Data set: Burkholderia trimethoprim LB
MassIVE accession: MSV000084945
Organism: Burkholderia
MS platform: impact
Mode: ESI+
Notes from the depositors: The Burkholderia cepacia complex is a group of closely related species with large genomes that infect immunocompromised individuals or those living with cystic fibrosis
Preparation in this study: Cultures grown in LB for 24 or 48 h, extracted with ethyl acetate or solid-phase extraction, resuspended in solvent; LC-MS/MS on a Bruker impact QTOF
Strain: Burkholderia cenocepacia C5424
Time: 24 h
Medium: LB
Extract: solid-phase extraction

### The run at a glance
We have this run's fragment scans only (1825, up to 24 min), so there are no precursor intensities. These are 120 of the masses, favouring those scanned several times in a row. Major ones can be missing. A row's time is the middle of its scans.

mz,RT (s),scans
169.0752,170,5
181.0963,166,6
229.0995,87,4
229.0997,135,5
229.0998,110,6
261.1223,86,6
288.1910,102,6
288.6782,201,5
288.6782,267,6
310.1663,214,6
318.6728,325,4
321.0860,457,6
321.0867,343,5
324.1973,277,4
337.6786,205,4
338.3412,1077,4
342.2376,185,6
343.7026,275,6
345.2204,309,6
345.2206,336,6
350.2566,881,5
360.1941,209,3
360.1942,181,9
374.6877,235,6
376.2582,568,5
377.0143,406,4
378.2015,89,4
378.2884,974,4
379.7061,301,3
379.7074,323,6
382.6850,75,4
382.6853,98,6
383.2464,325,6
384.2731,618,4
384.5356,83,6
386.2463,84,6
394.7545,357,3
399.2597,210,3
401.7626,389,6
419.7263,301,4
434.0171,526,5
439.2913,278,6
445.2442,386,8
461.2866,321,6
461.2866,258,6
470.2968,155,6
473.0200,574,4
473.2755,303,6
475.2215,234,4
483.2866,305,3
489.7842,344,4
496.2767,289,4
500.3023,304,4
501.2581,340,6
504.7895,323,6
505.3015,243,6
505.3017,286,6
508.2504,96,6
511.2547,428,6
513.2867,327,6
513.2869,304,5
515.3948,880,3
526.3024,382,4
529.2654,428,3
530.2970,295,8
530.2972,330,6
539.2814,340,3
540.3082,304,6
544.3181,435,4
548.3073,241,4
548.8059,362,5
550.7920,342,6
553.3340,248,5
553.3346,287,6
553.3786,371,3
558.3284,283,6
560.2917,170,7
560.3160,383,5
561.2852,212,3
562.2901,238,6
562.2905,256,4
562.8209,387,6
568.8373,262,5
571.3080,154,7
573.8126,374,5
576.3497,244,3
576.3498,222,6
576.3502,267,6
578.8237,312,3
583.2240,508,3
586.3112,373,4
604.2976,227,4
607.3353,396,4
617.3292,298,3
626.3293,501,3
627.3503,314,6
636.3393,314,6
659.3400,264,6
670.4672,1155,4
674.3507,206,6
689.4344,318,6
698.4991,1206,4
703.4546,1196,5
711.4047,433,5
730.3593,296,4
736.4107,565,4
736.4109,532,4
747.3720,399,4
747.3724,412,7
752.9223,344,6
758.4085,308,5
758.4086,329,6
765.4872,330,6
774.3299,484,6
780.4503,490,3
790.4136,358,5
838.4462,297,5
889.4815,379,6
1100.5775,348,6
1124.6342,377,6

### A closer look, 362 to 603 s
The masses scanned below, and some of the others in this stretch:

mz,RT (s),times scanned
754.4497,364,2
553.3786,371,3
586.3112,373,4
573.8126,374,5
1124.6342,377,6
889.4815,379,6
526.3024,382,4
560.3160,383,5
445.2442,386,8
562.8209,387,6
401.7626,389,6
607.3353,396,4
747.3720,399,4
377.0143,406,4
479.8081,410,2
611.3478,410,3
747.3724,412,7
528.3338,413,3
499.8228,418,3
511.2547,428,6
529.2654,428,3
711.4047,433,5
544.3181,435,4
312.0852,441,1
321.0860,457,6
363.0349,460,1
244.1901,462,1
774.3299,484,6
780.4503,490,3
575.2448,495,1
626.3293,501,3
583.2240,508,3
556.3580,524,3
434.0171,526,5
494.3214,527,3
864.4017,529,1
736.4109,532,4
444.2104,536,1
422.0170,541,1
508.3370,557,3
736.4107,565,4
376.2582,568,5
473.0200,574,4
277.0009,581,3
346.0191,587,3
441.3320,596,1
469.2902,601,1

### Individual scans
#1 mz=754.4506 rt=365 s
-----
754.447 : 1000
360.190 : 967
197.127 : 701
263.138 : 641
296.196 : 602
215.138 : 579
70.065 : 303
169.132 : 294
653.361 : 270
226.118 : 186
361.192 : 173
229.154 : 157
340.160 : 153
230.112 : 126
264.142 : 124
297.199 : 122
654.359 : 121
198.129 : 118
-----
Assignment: C39H60N7O8+; most likely C39H59N7O8 as [M+H]+. No structure assigned. Class: Polypeptides.
Peak assignments:
m/z 754.447 C39H60N7O8+ precursor
m/z 653.361 C34H49N6O7+
m/z 340.160 C14H22N5O5+
m/z 296.196 C15H26N3O3+
m/z 263.138 C14H19N2O3+
m/z 226.118 C10H16N3O3+
m/z 215.138 C10H19N2O3+
m/z 197.127 C10H17N2O2+
m/z 169.132 C9H17N2O+
m/z 70.065 C4H8N+
Ranked candidates for C39H59N7O8 [M+H]+:
CC(C)C(N)C(=O)N1CCCC1C(=O)NC(C(=O)NC(C(=O)N1CCCC1C(=O)N1CCCC1C(=O)NC(Cc1ccccc1)C(=O)O)C(C)C)C(C)C (in silico) 12%
something else 88%

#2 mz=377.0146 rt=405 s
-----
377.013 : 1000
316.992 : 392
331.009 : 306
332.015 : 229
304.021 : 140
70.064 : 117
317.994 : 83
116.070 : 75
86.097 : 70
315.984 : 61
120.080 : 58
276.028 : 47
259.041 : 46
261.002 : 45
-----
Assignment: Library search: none. No formula scored well. Neutral losses: CH2O2 to 331.009, C2H4O2 to 316.992. Small ions: 120.080 C8H10N+, 116.070 C5H10NO2+, 86.097 C5H12N+, 70.064 C4H8N+.

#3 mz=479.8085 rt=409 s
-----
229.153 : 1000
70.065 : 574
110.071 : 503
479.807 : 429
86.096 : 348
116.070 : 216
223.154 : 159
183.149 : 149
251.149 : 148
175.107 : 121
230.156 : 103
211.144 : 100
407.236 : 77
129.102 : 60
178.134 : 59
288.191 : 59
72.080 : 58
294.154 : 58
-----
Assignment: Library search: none. No formula scored well. Small ions: 129.102 C6H13N2O+, 116.070 C5H10NO2+, 86.096 C5H12N+, 72.080 C4H10N+, 70.065 C4H8N+.

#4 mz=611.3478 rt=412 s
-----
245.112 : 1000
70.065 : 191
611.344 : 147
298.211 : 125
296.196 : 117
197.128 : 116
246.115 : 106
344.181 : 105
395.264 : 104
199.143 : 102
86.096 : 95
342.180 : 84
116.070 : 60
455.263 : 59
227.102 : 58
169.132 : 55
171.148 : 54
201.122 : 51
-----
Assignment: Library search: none. No formula scored well. Small ions: 116.070 C5H10NO2+, 86.096 C5H12N+, 70.065 C4H8N+.

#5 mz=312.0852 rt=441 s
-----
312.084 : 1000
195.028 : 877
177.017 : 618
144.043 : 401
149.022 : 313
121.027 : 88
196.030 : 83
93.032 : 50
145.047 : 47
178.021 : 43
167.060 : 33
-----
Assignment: C17H14NO5+; most likely C17H13NO5 as [M+H]+. No structure assigned.
Peak assignments:
m/z 312.084 C17H14NO5+ precursor
m/z 195.028 C9H7O5+
m/z 177.017 C9H5O4+
m/z 149.022 C8H5O3+
m/z 144.043 C9H6NO+
m/z 121.027 C7H5O2+
m/z 93.032 C6H5O+

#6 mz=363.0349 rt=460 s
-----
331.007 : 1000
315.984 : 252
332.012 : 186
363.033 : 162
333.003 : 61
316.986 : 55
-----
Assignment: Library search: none. Formula candidates: C16H11O10+, score 0.24. Neutral losses: CH4O to 331.007.

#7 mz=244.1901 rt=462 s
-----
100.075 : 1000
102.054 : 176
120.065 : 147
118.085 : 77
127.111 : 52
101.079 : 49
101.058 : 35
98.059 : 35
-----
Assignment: C13H26NO3+; most likely C13H25NO3 as [M+H]+. No structure assigned.
Peak assignments:
m/z 127.111 C8H15O+
m/z 120.065 C4H10NO3+
m/z 118.085 C5H12NO2+
m/z 102.054 C4H8NO2+
m/z 100.075 C5H10NO+
Ranked candidates for C13H25NO3 [M+H]+:
Val-C8:0, CCCCCCCC(=O)NC(C(=O)O)C(C)C 26%
5-(octanoylamino)pentanoic acid, CCCCCCCC(=O)NCCCCC(=O)O (in silico) 5%
something else 69%

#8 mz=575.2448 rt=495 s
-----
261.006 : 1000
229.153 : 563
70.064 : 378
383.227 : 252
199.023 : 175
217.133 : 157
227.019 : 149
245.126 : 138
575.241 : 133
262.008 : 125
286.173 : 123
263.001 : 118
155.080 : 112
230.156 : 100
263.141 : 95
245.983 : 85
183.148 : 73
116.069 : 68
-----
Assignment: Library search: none. No formula scored well. Small ions: 116.069 C5H10NO2+, 70.064 C4H8N+.

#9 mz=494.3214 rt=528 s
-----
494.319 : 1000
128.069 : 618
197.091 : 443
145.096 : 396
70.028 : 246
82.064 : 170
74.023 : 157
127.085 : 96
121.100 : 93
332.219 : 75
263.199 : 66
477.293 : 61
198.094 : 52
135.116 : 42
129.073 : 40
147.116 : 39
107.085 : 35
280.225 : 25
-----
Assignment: Tentative composition C26H44N3O6+.
Peak assignments:
m/z 494.319 C26H44N3O6+ precursor
m/z 477.293 C26H41N2O6+ loss of NH3
m/z 332.219 C20H30NO3+
m/z 280.225 C17H30NO2+
m/z 263.199 C17H27O2+
m/z 197.091 C9H13N2O3+
m/z 147.116 C11H15+
m/z 145.096 C6H13N2O2+
m/z 135.116 C10H15+
m/z 128.069 C6H10NO2+
m/z 127.085 C6H11N2O+
m/z 121.100 C9H13+
m/z 107.085 C8H11+
m/z 82.064 C5H8N+
m/z 74.023 C2H4NO2+
m/z 70.028 C3H4NO+

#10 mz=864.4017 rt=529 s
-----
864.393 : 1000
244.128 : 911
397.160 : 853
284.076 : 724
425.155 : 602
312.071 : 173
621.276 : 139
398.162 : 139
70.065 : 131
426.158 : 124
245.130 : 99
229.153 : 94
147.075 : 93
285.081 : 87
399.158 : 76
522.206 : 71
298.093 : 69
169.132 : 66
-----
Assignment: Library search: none. No formula scored well. Small ions: 70.065 C4H8N+.

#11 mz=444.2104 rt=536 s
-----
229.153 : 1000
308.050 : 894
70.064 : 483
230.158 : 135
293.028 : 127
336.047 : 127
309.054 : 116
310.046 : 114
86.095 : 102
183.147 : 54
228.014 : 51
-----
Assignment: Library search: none. No formula scored well. Small ions: 86.095 C5H12N+, 70.064 C4H8N+.

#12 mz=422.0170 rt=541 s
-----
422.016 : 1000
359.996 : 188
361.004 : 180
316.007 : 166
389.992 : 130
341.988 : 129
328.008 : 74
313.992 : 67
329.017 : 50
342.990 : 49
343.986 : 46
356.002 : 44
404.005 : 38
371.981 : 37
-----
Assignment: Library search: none. Formula candidates: C12H17NNaO10S2+, score 0.39. Neutral losses: H2O to 404.005, CH4O to 389.992.

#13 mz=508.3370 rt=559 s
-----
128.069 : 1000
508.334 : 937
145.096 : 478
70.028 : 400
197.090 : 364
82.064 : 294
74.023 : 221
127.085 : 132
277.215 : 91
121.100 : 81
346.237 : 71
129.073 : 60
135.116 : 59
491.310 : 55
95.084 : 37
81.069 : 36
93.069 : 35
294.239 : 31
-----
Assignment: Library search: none. Formula candidates: C27H46N3O6+, score 0.55. The first would be C27H45N3O6 as [M+H]+. Assuming C27H46N3O6+: fragment formulas: 491.310 C27H43N2O6+, 346.237 C21H32NO3+, 277.215 C18H29O2+, 197.090 C9H13N2O3+, 145.096 C6H13N2O2+, 135.116 C10H15+, 128.069 C6H10NO2+, 127.085 C6H11N2O+, 121.100 C9H13+, 82.064 C5H8N+, 74.023 C2H4NO2+, 70.028 C3H4NO+.

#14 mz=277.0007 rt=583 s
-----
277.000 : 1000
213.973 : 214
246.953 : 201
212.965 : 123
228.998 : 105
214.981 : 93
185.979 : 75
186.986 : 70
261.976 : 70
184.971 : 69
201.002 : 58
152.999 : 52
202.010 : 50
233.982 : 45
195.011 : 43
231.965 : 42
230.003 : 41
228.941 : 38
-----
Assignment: C10H13O3S3+; most likely C10H12O3S3 as [M+H]+. No structure assigned.
Peak assignments:
m/z 277.000 C10H13O3S3+ precursor
m/z 261.976 C9H10O3S3+•
m/z 246.953 C8H7O3S3+ loss of C2H6
m/z 233.982 C8H10O2S3+•
m/z 231.965 C8H8O2S3+•
m/z 228.998 C9H9O3S2+ loss of CH4S
m/z 228.941 C8H5O2S3+
m/z 214.981 C8H7O3S2+ loss of C2H6S
m/z 213.973 C8H6O3S2+•
m/z 212.965 C8H5O3S2+
m/z 202.010 C8H10O2S2+•
m/z 201.002 C8H9O2S2+ loss of C2H4OS
m/z 195.011 C9H7O3S+
m/z 186.986 C7H7O2S2+ loss of C3H6OS
m/z 185.979 C7H6O2S2+•
m/z 184.971 C7H5O2S2+ loss of C3H8OS
m/z 152.999 C7H5O2S+

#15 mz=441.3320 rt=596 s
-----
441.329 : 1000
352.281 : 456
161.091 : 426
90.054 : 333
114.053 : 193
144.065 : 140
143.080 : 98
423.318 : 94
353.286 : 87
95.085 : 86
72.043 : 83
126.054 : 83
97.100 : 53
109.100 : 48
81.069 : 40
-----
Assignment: Tentative composition C24H45N2O5+.
Peak assignments:
m/z 441.329 C24H45N2O5+ precursor
m/z 423.318 C24H43N2O4+ loss of H2O
m/z 352.281 C21H38NO3+ loss of C3H7NO2
m/z 161.091 C6H13N2O3+
m/z 144.065 C6H10NO3+
m/z 143.080 C6H11N2O2+
m/z 126.054 C6H8NO2+
m/z 114.053 C5H8NO2+
m/z 109.100 C8H13+
m/z 97.100 C7H13+
m/z 95.085 C7H11+
m/z 90.054 C3H8NO2+
m/z 81.069 C6H9+
m/z 72.043 C3H6NO+

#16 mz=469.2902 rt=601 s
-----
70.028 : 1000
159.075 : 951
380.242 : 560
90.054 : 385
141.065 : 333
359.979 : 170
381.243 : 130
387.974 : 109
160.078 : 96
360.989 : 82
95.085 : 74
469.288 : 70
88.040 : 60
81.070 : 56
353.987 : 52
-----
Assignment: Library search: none. Formula candidates: C24H41N2O7+, score 0.12. Small ions: 95.085 C7H11+, 90.054 C3H8NO2+, 81.070 C6H9+, 70.028 C3H4NO+.

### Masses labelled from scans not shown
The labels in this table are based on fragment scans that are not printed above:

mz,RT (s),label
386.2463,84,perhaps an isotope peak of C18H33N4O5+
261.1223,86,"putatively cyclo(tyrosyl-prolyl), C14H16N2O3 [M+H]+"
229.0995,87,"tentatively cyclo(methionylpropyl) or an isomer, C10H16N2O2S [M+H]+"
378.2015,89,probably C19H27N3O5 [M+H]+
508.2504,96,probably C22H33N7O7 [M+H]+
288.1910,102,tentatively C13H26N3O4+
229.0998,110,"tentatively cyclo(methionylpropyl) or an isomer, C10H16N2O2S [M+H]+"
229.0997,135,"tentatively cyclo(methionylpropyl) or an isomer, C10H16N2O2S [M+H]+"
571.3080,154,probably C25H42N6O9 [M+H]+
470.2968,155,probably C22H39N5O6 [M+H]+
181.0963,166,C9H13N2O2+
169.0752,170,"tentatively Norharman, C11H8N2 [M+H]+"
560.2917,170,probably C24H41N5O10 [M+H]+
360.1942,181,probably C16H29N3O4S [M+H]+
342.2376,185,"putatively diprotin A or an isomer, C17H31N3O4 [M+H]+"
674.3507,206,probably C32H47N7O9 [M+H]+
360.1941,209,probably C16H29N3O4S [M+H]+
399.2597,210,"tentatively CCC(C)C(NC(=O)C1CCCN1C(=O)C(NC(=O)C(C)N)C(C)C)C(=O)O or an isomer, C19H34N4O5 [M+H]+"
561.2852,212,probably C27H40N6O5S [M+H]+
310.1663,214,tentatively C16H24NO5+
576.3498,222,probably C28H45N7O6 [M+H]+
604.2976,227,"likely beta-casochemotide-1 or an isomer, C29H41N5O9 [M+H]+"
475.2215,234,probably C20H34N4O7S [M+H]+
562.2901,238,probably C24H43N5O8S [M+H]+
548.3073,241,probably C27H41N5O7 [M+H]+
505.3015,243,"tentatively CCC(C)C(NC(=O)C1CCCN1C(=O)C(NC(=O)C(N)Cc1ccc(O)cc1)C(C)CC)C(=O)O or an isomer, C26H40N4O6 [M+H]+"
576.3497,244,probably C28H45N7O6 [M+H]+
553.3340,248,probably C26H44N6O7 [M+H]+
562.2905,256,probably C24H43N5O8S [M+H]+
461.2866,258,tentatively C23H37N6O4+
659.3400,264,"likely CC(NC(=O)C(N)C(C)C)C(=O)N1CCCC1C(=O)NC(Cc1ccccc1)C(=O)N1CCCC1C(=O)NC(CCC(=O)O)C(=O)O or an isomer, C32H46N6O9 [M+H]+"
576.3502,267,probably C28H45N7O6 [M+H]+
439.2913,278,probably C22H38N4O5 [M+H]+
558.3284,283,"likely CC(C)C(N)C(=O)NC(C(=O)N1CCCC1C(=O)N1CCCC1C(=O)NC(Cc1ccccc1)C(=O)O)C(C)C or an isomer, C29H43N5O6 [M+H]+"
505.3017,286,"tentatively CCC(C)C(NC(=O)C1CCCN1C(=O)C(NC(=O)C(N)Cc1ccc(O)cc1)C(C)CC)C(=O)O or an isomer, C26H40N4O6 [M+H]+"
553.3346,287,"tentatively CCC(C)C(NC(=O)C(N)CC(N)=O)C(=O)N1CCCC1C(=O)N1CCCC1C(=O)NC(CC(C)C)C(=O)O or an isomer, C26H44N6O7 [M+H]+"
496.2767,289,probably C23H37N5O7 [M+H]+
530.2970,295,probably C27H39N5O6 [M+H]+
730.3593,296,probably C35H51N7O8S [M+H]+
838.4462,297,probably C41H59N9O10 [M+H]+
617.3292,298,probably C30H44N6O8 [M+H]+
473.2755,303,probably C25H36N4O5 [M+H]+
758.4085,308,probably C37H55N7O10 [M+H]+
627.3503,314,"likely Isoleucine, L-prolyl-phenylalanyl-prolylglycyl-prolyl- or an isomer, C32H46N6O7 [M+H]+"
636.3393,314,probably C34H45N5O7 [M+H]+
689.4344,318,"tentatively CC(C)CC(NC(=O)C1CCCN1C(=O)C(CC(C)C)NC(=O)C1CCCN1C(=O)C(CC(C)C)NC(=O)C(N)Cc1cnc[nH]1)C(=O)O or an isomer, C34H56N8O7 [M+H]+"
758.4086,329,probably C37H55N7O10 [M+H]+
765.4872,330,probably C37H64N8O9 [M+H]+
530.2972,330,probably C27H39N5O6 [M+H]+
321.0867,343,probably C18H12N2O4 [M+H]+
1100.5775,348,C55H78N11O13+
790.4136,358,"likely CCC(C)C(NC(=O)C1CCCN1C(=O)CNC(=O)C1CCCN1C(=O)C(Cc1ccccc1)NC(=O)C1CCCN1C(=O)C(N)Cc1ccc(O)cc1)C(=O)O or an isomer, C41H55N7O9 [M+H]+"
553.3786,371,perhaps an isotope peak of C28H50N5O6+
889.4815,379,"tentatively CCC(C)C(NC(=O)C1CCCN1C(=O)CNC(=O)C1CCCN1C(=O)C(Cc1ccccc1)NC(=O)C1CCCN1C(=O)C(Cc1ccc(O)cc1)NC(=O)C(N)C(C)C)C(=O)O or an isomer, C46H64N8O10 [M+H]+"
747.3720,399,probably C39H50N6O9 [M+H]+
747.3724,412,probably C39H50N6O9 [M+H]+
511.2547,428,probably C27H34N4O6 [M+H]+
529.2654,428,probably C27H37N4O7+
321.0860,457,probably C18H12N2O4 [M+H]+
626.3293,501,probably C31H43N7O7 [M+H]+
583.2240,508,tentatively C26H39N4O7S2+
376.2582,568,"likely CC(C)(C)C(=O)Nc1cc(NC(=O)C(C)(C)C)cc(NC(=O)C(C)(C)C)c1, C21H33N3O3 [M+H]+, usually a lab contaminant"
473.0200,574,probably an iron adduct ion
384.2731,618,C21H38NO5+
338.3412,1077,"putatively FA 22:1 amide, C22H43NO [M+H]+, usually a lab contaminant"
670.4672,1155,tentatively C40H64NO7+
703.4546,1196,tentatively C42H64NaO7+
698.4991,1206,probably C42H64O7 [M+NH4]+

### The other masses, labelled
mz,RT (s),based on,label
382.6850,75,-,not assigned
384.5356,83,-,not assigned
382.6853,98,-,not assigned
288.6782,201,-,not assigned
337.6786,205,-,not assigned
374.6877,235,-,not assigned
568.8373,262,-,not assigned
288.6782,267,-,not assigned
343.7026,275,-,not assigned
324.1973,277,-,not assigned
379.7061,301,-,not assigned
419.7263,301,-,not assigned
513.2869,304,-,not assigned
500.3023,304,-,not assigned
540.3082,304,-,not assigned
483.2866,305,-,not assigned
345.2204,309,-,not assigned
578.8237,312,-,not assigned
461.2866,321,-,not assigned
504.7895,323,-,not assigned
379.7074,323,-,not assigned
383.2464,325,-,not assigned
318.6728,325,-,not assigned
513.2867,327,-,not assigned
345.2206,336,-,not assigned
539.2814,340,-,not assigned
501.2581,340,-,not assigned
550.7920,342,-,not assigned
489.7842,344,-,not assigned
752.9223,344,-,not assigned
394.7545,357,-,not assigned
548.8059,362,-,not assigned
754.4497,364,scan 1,probably C39H59N7O8 [M+H]+
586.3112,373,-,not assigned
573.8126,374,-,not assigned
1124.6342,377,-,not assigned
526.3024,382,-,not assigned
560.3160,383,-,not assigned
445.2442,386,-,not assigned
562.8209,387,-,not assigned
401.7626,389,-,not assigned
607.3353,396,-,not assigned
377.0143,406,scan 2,not assigned
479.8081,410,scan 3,not assigned
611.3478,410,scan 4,not assigned
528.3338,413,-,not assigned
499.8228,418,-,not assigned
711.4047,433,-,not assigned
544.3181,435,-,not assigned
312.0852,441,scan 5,probably C17H13NO5 [M+H]+
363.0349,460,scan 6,not assigned
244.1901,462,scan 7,probably C13H25NO3 [M+H]+
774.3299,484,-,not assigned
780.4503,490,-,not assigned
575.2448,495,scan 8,not assigned
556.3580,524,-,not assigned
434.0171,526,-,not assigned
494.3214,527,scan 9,tentatively C26H44N3O6+
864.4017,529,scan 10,not assigned
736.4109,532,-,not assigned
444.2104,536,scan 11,not assigned
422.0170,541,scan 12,not assigned
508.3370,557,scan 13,not assigned
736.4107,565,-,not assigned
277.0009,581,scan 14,probably C10H12O3S3 [M+H]+
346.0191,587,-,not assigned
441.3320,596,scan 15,tentatively C24H45N2O5+
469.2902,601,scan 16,not assigned
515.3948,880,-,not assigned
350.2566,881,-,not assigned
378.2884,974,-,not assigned